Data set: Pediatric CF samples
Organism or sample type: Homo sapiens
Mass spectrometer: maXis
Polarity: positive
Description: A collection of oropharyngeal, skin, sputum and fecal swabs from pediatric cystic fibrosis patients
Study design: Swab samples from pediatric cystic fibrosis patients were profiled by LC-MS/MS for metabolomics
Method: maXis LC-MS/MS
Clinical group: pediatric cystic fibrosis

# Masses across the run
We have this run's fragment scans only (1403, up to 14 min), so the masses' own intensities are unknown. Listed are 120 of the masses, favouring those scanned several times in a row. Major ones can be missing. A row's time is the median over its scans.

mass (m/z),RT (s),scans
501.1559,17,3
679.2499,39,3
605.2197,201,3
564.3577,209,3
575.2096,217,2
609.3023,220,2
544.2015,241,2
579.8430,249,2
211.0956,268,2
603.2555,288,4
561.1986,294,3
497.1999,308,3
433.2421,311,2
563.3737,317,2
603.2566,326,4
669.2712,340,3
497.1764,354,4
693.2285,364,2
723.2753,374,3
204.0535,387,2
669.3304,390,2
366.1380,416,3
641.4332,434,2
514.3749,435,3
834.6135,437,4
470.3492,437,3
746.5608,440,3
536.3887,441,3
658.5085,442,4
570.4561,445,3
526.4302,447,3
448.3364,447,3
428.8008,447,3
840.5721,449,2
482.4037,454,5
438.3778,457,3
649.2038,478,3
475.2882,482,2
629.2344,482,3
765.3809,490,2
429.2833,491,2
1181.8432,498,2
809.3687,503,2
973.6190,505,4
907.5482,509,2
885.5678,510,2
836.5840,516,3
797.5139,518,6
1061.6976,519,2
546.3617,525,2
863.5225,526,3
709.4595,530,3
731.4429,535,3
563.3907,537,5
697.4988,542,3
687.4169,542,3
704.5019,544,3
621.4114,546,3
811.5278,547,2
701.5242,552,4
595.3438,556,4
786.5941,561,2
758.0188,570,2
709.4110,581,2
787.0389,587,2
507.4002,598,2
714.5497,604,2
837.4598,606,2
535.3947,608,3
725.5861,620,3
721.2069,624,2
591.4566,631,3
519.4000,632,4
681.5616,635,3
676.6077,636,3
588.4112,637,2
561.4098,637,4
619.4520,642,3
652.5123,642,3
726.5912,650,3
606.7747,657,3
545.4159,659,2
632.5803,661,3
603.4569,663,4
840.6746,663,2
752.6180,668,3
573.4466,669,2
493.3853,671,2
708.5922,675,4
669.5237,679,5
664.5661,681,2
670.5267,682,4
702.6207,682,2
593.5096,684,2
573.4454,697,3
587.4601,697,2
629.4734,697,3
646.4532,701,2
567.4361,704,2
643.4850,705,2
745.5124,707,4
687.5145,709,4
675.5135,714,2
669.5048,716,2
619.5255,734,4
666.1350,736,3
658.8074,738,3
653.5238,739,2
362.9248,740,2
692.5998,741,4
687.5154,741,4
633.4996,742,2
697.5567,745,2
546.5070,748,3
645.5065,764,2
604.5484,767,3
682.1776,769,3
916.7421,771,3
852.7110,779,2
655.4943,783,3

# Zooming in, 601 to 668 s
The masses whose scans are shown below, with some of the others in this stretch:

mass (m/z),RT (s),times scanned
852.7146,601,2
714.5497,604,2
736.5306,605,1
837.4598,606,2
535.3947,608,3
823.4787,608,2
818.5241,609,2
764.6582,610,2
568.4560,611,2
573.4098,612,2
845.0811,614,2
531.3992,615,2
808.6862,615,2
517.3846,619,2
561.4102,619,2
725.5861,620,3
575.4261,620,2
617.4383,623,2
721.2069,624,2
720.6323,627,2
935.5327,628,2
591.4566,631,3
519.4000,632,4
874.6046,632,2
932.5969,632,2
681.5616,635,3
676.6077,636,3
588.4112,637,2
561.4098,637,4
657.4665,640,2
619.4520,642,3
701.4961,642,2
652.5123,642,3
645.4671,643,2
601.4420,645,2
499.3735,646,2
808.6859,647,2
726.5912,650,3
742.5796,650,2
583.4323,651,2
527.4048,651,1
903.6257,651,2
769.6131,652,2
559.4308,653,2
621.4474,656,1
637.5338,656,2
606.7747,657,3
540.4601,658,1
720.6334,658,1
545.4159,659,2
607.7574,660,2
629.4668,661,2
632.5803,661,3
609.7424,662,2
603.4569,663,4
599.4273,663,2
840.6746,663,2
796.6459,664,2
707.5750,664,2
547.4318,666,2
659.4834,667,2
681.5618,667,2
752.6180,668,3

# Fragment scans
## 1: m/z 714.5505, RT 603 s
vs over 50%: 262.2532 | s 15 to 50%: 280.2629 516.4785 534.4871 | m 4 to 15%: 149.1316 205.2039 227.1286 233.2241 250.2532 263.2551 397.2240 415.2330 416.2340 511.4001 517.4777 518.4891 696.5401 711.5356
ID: A weak lead: HexCer 34:2;O3, C40H75NO9, [M+H]+. Confidence 0.90.
Peak formulas, by exact mass: 696.5401: C40H74NO8+ loss of H2O; 534.4871: C34H64NO3+; 518.4891: C34H64NO2+; 517.4777: C38H61+; 516.4785: C34H62NO2+; 511.4001: C30H55O6+; 415.2330: C21H35O8+; 280.2629: C18H34NO+; 262.2532: C18H32N+; 250.2532: C17H32N+; 149.1316: C11H17+

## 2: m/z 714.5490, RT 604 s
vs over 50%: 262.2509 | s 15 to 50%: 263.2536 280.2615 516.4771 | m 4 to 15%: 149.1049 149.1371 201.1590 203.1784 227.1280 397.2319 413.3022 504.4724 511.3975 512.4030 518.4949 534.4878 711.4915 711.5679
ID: Likely formula C40H75NO9 ([M+H]+, ion C40H76NO9+). Confidence 0.96. Class: Sphingolipids.
Peak formulas, by exact mass: 534.4878: C34H64NO3+; 516.4771: C34H62NO2+; 511.3975: C30H55O6+; 280.2615: C18H34NO+; 262.2509: C18H32N+; 227.1280: C12H19O4+; 203.1784: C15H23+

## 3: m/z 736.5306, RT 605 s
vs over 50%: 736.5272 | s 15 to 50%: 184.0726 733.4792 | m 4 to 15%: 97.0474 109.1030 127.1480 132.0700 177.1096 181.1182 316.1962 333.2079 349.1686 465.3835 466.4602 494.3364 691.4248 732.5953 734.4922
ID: Elutes with scan 1, and together they fit one molecule, C40H75NO9, as [M+H]+ there and [M+Na]+ here. From this scan alone: Small ions: 127.1480 C9H19+.

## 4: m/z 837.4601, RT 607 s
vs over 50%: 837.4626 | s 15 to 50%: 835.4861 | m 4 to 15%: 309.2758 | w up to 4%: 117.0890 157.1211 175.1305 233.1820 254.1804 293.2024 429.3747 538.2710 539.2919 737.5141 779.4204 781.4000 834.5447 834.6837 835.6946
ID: Losses from the precursor: C4H8 to 781.4000.

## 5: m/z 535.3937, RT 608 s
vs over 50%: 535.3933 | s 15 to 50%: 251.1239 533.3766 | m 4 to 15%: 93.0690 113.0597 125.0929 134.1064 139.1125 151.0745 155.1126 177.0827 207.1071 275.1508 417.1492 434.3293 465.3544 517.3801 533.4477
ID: Small ions: 113.0597 C6H9O2+, 93.0690 C7H9+.

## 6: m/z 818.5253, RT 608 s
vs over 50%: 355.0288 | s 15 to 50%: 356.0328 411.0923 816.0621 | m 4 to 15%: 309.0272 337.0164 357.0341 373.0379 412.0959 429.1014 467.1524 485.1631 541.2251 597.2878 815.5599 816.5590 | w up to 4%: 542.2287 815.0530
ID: Ion formula probably C42H76NO14+. Another ion of the same compound would help confirm this. Confidence 0.80.
Peak formulas, by exact mass: 429.1014: C18H21O12+; 411.0923: C18H19O11+; 373.0379: C14H13O12+; 355.0288: C14H11O11+; 337.0164: C14H9O10+

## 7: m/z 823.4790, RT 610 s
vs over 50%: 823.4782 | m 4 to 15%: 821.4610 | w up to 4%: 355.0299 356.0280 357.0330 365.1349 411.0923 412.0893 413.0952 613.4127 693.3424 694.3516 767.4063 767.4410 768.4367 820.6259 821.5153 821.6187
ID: Ion formula probably C42H72NaO14+.

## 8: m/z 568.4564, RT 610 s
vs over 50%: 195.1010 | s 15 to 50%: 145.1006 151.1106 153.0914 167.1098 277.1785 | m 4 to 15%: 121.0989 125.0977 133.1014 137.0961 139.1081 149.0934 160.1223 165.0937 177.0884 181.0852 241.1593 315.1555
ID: Likely formula C33H58O6 ([M+NH4]+, ion C33H62NO6+). A better scan would help confirm this. Confidence 0.90.
Peak formulas, by exact mass: 277.1785: C17H25O3+; 195.1010: C11H15O3+; 181.0852: C10H13O3+; 153.0914: C9H13O2+; 151.1106: C10H15O+; 145.1006: C11H13+; 137.0961: C9H13O+; 133.1014: C10H13+

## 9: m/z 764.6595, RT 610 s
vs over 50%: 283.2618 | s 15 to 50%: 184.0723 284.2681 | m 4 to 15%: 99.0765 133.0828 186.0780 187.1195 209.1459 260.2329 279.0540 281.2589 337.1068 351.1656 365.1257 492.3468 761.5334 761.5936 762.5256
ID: Ion formula probably C43H90NO9+. A better scan would help confirm this. Confidence 0.72.
Ranked candidates for C43H86O9 [M+NH4]+: CCCCCCCCCCCCCCCC(=O)OCCOCCOCCOCCOCCOCCOCCOCCCCCCCCCCCCC (34%); none of these (66%)
Peak formulas, by exact mass: 283.2618: C18H35O2+

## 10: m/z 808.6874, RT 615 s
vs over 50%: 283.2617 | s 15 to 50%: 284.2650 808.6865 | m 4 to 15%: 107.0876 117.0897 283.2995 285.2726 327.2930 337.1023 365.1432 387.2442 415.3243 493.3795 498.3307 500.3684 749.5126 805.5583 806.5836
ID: [M+NH4]+ of C45H90O10; a weak lead is CCCCCCCCCCCCCCCC(=O)OCCOCCOCCOCCOCCOCCOCCOCCOCCCCCCCCCCCCC or something close to it. A better scan would help confirm this. Confidence 0.68.
Peak formulas, by exact mass: 808.6865: C45H94NO10+ precursor; 283.2995: C19H39O+; 283.2617: C18H35O2+; 117.0897: C6H13O2+

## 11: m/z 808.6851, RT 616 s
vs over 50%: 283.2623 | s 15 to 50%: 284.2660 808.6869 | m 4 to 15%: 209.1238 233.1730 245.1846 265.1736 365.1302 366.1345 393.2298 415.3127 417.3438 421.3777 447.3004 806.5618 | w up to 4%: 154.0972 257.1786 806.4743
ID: [M+NH4]+ of C45H90O10; a weak lead is CCCCCCCCCCCCCCCC(=O)OCCOCCOCCOCCOCCOCCOCCOCCOCCCCCCCCCCCCC or something close to it. A better scan would help confirm this. Confidence 0.70.
Peak formulas, by exact mass: 808.6869: C45H94NO10+ precursor; 283.2623: C18H35O2+; 233.1730: C12H25O4+

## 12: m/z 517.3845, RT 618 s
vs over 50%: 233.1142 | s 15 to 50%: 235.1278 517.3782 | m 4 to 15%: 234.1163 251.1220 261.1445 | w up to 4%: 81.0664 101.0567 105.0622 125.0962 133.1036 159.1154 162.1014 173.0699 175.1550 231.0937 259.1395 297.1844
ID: Ion formula probably C30H54NaO5+. Another ion of the same compound would help confirm this. Confidence 0.73.
Peak formulas, by exact mass: 261.1445: C14H22NaO3+; 233.1142: C12H18NaO3+

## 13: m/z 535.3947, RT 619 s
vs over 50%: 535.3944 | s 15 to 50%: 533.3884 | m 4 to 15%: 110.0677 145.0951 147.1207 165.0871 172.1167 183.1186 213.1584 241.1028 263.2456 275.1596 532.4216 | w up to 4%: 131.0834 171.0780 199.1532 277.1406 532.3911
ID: Ion formula probably C30H56NaO6+. Another ion of the same compound would help confirm this.

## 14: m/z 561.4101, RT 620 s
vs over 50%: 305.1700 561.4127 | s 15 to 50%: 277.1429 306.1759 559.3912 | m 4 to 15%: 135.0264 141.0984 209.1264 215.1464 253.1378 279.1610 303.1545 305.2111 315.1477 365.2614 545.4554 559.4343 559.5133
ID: Ion formula probably C32H58NaO6+. Confidence 0.57.
Peak formulas, by exact mass: 561.4127: C32H58NaO6+ precursor; 305.2111: C19H29O3+; 305.1700: C16H26NaO4+; 303.1545: C16H24NaO4+; 277.1429: C16H21O4+

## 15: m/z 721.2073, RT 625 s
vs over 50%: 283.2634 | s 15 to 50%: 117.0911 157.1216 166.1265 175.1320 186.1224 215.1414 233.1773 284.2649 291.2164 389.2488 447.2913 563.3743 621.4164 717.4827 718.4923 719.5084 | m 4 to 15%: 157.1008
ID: Small ions: 157.1008 C12H13+, 117.0911 C6H13O2+.

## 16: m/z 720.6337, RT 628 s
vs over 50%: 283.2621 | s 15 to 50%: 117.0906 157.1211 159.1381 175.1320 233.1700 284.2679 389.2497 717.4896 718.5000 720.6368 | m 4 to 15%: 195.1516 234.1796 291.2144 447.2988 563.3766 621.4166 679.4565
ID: Small ions: 159.1381 C9H19O2+.

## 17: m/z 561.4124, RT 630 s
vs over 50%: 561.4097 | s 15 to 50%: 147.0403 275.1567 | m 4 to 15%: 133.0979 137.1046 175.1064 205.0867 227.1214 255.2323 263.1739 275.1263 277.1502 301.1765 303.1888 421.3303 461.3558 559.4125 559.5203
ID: Not annotated.

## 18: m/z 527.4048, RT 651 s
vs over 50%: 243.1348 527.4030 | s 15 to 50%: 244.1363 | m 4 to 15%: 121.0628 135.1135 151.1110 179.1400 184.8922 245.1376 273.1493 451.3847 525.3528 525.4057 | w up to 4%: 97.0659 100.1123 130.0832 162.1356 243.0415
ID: Ion formula probably C32H56NaO4+. Confidence 0.54.
Peak formulas, by exact mass: 527.4030: C32H56NaO4+ precursor; 243.1348: C14H20NaO2+; 179.1400: C10H20NaO+; 151.1110: C10H15O+; 121.0628: C6H10NaO+

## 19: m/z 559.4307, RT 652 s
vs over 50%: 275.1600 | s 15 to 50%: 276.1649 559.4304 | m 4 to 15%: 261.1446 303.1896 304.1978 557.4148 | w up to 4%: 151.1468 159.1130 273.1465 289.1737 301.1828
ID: Ion formula probably C33H60NaO5+. Confidence 0.77.
Peak formulas, by exact mass: 559.4304: C33H60NaO5+ precursor; 275.1600: C15H24NaO3+; 261.1446: C14H22NaO3+

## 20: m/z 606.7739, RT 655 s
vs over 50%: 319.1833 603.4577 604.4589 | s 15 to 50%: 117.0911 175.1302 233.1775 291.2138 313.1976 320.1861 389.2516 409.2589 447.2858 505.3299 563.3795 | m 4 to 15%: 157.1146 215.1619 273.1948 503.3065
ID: Small ions: 117.0911 C6H13O2+.

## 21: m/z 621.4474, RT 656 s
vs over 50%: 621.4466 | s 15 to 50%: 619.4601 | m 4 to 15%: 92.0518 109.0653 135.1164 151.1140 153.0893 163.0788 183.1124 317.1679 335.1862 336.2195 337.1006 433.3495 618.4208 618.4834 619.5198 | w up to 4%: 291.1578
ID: Ion formula probably C38H62NaO5+. Another ion of the same compound would help confirm this.

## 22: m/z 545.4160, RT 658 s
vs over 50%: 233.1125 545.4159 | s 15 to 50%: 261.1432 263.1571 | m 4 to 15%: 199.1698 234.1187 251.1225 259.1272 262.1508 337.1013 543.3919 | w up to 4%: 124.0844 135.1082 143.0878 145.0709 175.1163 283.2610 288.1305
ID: Ion formula probably C32H58NaO5+. A better scan would help confirm this.

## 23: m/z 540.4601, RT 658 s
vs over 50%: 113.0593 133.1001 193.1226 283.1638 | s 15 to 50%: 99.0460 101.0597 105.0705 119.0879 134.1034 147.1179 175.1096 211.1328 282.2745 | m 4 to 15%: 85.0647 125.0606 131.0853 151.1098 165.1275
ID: Small ions: 165.1275 C11H17O+, 133.1001 C10H13+, 131.0853 C10H11+, 101.0597 C5H9O2+, 85.0647 C5H9O+.

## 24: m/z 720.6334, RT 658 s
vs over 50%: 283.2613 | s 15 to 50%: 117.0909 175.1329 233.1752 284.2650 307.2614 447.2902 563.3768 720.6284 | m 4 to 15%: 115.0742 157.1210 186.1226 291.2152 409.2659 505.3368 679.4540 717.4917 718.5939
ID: [M+NH4]+ of C41H82O8; a weak lead is CCCCCCCCCCCCCCCC(=O)OCCOCCOCCOCCOCCOCCOCCCCCCCCCCCCC or something close to it. A better scan would help confirm this. Confidence 0.59.
Peak formulas, by exact mass: 720.6284: C41H86NO8+ precursor; 307.2614: C20H35O2+; 291.2152: C15H31O5+; 283.2613: C18H35O2+; 233.1752: C12H25O4+; 175.1329: C9H19O3+; 157.1210: C9H17O2+; 117.0909: C6H13O2+; 115.0742: C6H11O2+

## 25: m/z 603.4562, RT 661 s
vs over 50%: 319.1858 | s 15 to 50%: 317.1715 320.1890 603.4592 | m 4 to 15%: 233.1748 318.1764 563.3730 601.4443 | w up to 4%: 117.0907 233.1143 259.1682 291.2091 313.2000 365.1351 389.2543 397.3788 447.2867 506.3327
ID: Ion formula probably C35H64NaO6+. Confidence 0.60.
Ranked candidates for C35H64O6 [M+Na]+: Giganin, CCCCCCCCCCCCCCC(O)C(O)CCC=CCCC(O)CCCCCC(O)CC1=CC(C)OC1=O (10%); Murisolin, CCCCCCCCCCCCC(O)C1CCC(C(O)CCCCCCCCCCC(O)CC2=CC(C)OC2=O)O1 (5%); CCCCCCCCCCCCCCC(O)C1CC(O)C(CCCCCCCCCC(O)CC2=CC(C)OC2=O)O1 (4%); Corossoline, CCCCCCCCCCCCC(O)C1CCC(C(O)CCCCC(O)CCCCCCCC2=CC(C)OC2=O)O1 (4%); Longifolicin, CCCCCCCCCCCCCCC(O)C1CCC(C(O)CCC(O)CCCCCCCC2=CC(C)OC2=O)O1 (3%); none of these (74%)
Peak formulas, by exact mass: 603.4592: C35H64NaO6+ precursor; 319.1858: C17H28NaO4+; 317.1715: C17H26NaO4+; 233.1748: C12H25O4+

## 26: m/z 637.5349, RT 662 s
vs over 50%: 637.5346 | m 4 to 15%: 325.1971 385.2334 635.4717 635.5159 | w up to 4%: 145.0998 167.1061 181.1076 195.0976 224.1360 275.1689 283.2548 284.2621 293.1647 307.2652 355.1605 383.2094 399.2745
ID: Ion formula probably C39H73O6+. A better scan would help confirm this.

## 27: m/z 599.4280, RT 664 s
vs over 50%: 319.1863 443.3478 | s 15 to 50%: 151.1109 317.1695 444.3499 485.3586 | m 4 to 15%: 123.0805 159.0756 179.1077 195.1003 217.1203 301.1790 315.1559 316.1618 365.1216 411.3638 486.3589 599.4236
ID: Small ions: 159.0756 C6H11N2O3+, 123.0805 C8H11O+.

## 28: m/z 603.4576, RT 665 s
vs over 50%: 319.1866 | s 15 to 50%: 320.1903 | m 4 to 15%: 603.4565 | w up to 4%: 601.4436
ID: Ion formula probably C35H64NaO6+. Confidence 0.56.
Ranked candidates for C35H64O6 [M+Na]+: Longifolicin, CCCCCCCCCCCCCCC(O)C1CCC(C(O)CCC(O)CCCCCCCC2=CC(C)OC2=O)O1 (4%); Murisolin, CCCCCCCCCCCCC(O)C1CCC(C(O)CCCCCCCCCCC(O)CC2=CC(C)OC2=O)O1 (4%); Corossoline, CCCCCCCCCCCCC(O)C1CCC(C(O)CCCCC(O)CCCCCCCC2=CC(C)OC2=O)O1 (3%); none of these (89%)
Peak formulas, by exact mass: 603.4565: C35H64NaO6+ precursor; 319.1866: C17H28NaO4+

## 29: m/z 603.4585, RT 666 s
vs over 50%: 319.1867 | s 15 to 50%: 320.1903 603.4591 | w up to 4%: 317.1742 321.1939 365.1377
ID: Ion formula probably C35H64NaO6+. Confidence 0.56.
Ranked candidates for C35H64O6 [M+Na]+: Longifolicin, CCCCCCCCCCCCCCC(O)C1CCC(C(O)CCC(O)CCCCCCCC2=CC(C)OC2=O)O1 (4%); Murisolin, CCCCCCCCCCCCC(O)C1CCC(C(O)CCCCCCCCCCC(O)CC2=CC(C)OC2=O)O1 (4%); Corossoline, CCCCCCCCCCCCC(O)C1CCC(C(O)CCCCC(O)CCCCCCCC2=CC(C)OC2=O)O1 (3%); none of these (89%)
Peak formulas, by exact mass: 603.4591: C35H64NaO6+ precursor; 319.1867: C17H28NaO4+

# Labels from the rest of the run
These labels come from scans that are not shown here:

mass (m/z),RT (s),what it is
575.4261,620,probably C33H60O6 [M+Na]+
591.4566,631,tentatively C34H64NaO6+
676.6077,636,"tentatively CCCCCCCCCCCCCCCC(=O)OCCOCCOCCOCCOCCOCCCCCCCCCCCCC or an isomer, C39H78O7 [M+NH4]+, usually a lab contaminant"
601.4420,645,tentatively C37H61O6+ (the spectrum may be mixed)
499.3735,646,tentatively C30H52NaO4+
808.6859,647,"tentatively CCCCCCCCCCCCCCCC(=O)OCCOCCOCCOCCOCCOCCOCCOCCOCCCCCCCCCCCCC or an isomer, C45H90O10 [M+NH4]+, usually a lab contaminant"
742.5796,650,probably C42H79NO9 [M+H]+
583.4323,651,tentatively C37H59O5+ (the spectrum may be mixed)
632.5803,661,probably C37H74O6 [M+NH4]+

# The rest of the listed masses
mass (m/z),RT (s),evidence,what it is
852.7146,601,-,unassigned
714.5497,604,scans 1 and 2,"tentatively HexCer 34:2;O3, C40H75NO9 [M+H]+"
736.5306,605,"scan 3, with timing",probably [M+Na]+ of the molecule that gives 714.5497 (tentatively HexCer 34:2;O3)
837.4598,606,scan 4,unassigned
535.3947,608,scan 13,tentatively C30H56NaO6+
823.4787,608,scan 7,tentatively C42H72NaO14+
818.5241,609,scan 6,tentatively C42H76NO14+
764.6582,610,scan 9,tentatively C43H90NO9+
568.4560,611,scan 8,probably C33H58O6 [M+NH4]+
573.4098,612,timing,probably [M+Na]+ of the molecule that gives 568.4560 (C33H58O6)
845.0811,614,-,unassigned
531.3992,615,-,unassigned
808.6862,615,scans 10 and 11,"tentatively CCCCCCCCCCCCCCCC(=O)OCCOCCOCCOCCOCCOCCOCCOCCOCCCCCCCCCCCCC or an isomer, C45H90O10 [M+NH4]+, usually a lab contaminant"
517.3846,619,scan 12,tentatively C30H54NaO5+
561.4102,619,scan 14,tentatively C32H58NaO6+
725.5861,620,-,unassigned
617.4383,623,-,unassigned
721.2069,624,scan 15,unassigned
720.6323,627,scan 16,unassigned
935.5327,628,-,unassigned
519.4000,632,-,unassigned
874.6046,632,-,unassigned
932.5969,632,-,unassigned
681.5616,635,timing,"probably [M+Na]+ of the molecule that gives 676.6077 (C39H78O7), usually a lab contaminant"
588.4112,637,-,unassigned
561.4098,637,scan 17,unassigned
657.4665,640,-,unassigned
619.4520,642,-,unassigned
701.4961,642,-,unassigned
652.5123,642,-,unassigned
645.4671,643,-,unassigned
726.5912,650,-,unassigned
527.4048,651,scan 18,tentatively C32H56NaO4+
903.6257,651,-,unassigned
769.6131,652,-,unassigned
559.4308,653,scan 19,tentatively C33H60NaO5+
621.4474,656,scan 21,tentatively C38H62NaO5+
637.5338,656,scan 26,tentatively C39H73O6+
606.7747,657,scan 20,unassigned
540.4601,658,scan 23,unassigned
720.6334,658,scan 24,"tentatively CCCCCCCCCCCCCCCC(=O)OCCOCCOCCOCCOCCOCCOCCCCCCCCCCCCC or an isomer, C41H82O8 [M+NH4]+, usually a lab contaminant"
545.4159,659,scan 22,tentatively C32H58NaO5+
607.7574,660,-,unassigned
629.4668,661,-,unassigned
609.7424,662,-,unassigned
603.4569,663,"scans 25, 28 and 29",tentatively C35H64NaO6+
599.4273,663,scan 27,unassigned
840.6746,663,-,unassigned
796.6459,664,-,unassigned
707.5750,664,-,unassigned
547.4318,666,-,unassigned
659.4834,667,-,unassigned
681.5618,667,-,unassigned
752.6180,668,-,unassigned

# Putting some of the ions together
- At 604 s, 2 masses probably come from one molecule, tentatively HexCer 34:2;O3 (C40H75NO9): 714.5497 [M+H]+ and 736.5306 [M+Na]+.
- At 611 s, 2 masses probably come from one molecule, C33H58O6: 568.4560 [M+NH4]+ and 573.4098 [M+Na]+.
- At 636 s, 2 masses probably come from one molecule, tentatively CCCCCCCCCCCCCCCC(=O)OCCOCCOCCOCCOCCOCCCCCCCCCCCCC or an isomer (C39H78O7), usually a lab contaminant: 676.6077 [M+NH4]+ and 681.5616 [M+Na]+.